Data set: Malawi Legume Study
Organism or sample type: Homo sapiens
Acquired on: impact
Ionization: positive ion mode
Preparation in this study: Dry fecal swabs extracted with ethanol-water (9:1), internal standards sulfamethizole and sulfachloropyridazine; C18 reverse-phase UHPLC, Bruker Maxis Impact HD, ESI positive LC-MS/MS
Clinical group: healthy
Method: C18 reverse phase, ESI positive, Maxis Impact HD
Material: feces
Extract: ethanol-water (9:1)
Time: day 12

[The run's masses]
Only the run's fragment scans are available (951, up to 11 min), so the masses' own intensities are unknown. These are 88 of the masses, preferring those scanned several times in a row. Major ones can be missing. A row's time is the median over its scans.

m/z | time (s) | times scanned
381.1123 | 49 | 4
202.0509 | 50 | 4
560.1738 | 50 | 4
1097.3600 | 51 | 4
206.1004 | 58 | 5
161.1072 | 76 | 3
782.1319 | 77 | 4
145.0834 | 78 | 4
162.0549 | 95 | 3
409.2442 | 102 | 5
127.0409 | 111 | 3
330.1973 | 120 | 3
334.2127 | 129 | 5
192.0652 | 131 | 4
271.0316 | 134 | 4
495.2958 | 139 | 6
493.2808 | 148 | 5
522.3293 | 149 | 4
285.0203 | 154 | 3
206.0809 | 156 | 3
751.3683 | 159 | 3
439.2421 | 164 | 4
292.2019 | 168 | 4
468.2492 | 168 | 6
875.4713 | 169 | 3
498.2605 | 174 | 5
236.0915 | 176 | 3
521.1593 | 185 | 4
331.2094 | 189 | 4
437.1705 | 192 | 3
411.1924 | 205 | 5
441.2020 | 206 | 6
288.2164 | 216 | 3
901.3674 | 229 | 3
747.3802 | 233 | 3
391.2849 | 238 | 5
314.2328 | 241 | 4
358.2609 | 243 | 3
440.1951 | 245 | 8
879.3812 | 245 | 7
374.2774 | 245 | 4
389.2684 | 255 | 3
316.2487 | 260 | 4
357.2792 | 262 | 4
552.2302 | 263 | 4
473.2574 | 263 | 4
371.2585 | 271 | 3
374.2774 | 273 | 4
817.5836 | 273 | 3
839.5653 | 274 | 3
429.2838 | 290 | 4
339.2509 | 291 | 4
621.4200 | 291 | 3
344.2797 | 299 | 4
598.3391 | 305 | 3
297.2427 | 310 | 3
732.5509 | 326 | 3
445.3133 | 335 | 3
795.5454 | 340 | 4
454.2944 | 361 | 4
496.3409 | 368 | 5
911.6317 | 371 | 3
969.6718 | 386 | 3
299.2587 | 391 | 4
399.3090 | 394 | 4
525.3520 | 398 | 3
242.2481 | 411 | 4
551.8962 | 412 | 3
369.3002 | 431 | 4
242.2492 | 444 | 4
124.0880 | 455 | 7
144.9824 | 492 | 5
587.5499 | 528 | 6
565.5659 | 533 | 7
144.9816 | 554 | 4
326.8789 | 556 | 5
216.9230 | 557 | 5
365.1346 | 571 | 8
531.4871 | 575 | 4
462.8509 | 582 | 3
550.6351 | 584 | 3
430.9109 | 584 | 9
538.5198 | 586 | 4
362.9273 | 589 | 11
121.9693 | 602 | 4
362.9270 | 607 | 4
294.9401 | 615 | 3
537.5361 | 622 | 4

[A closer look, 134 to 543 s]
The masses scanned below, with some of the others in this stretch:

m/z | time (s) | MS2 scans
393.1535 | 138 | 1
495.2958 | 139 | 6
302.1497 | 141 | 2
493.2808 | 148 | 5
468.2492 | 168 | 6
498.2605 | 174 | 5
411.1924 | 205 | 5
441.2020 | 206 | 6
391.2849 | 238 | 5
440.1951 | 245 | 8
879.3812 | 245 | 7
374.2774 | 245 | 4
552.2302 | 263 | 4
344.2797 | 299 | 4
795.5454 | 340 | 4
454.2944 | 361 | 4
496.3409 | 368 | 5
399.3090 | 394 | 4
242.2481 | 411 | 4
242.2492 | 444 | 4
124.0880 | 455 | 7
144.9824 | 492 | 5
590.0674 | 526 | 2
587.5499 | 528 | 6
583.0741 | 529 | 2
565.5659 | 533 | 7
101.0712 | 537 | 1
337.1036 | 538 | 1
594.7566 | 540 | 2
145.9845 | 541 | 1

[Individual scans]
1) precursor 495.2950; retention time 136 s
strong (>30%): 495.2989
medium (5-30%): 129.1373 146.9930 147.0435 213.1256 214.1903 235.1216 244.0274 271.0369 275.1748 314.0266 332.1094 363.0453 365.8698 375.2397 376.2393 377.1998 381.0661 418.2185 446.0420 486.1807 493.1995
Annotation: Best ion formula, uncertain: C28H39N4O4+. This scan alone may not settle the call.

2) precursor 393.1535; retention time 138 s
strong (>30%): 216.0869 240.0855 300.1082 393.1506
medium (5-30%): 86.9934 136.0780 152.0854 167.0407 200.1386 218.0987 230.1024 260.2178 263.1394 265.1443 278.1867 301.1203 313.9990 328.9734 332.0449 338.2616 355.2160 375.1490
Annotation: Best ion formula, uncertain: C16H21N6O6+. This scan alone may not settle the call.
Possible structures for C16H20N6O6 [M+H]+ (probability):
- COC(=O)NC(C(=O)OC)C(O)Cc1c(C)nc2n(C)c3nc[nH]c3c(=O)n12 25%
- something else 75%
Peak formulas, by exact mass:
- m/z 230.1024 C10H16NO5+
- m/z 263.1394 C14H19N2O3+
- m/z 300.1082 C14H14N5O3+ (C2H7NO3 lost)
- m/z 393.1506 precursor

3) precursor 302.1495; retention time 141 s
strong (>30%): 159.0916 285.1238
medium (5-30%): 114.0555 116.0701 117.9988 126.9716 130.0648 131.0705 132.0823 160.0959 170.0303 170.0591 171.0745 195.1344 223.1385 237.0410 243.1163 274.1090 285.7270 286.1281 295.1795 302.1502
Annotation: [M+H]+ of C16H19N3O3; a weak lead is trp-pro, NC(Cc1c[nH]c2ccccc12)C(=O)N1CCCC1C(=O)O or something close to it. This scan alone may not settle the call.
Possible structures for C16H19N3O3 [M+H]+ (probability):
- trp-pro, NC(Cc1c[nH]c2ccccc12)C(=O)N1CCCC1C(=O)O 40%
- NC(Cc1cc2ccccc2[nH]1)C(=O)N1CCCC1C(=O)O 7%
- something else 53%
Peak formulas, by exact mass:
- m/z 114.0555 C5H8NO2+
- m/z 116.0701 C5H10NO2+
- m/z 130.0648 C9H8N+
- m/z 159.0916 C10H11N2+
- m/z 285.1238 C16H17N2O3+ (NH3 lost)
- m/z 302.1502 precursor

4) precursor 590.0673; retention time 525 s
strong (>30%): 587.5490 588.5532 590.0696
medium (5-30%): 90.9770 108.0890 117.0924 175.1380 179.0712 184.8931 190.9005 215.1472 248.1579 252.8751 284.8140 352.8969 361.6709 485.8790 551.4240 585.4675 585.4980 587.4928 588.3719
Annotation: Likely inorganic or metal-containing ion. This scan alone may not settle the call.

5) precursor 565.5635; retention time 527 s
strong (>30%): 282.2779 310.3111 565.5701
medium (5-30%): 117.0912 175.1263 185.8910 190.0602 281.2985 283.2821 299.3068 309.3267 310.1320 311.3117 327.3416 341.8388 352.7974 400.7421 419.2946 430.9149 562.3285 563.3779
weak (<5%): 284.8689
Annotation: [M+H]+ of C36H72N2O2; a weak lead is N-[2-(hexadecanoylamino)ethyl]octadecanamide, CCCCCCCCCCCCCCCCCC(=O)NCCNC(=O)CCCCCCCCCCCCCCC or something close to it. This scan alone may not settle the call.
Peak formulas, by exact mass:
- m/z 117.0912 C6H13O2+
- m/z 282.2779 C18H36NO+
- m/z 299.3068 C18H39N2O+
- m/z 309.3267 C20H41N2+
- m/z 310.3111 C20H40NO+
- m/z 565.5701 precursor

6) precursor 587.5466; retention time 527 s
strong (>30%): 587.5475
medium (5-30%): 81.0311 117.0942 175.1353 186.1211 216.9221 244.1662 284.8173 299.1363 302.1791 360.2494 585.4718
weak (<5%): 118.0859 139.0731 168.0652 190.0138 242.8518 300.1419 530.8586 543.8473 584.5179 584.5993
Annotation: Best ion formula, uncertain: C36H72N2NaO2+. Another ion of the same compound would help confirm this.

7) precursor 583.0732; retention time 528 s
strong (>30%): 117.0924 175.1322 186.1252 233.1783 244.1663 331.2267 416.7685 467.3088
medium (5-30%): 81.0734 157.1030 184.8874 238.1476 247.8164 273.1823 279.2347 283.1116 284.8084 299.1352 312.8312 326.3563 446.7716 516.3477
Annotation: Likely inorganic or metal-containing ion. This scan alone may not settle the call.

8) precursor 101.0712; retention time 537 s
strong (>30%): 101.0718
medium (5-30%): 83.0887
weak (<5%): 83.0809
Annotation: Best ion formula, uncertain: C4H9N2O+. This scan alone may not settle the call.

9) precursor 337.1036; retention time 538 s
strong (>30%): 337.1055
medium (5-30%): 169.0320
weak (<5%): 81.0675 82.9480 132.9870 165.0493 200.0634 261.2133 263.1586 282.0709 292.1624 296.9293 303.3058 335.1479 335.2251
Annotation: Best ion formula, uncertain: C18H18NaO5+. This scan alone may not settle the call.

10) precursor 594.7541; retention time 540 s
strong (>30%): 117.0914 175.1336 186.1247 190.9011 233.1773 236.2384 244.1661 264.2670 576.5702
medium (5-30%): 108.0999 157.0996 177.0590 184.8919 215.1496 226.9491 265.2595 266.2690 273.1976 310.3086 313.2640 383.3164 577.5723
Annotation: Unknown.

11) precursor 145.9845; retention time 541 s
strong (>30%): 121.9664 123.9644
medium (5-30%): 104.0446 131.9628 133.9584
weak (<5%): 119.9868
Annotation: Likely inorganic or metal-containing ion.

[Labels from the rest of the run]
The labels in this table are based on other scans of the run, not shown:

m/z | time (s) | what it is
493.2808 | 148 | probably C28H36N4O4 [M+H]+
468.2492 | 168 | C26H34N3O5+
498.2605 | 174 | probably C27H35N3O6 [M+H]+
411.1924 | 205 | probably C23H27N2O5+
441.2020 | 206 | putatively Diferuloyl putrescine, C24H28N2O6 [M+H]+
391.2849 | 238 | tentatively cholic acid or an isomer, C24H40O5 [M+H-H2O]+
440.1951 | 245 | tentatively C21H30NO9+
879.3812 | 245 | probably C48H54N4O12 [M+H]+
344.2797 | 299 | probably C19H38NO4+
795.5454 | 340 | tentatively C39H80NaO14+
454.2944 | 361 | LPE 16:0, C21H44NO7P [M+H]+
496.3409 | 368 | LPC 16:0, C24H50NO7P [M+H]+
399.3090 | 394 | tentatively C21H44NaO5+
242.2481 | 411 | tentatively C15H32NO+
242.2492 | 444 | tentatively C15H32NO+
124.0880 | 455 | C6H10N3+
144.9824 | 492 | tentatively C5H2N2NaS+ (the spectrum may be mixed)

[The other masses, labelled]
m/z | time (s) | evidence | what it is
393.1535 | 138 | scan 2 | tentatively C16H21N6O6+
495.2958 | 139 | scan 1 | tentatively C28H39N4O4+
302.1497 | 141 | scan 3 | tentatively trp-pro or an isomer, C16H19N3O3 [M+H]+
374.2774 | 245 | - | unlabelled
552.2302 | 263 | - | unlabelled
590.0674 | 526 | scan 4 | probably an inorganic or metal-containing ion
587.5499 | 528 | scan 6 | tentatively C36H72N2NaO2+
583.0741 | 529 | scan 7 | probably an inorganic or metal-containing ion
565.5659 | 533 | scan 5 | tentatively N-[2-(hexadecanoylamino)ethyl]octadecanamide or an isomer, C36H72N2O2 [M+H]+, usually a lab contaminant
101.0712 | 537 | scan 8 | tentatively C4H9N2O+
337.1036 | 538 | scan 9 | tentatively C18H18NaO5+
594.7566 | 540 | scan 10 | unlabelled
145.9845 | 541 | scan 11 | probably an inorganic or metal-containing ion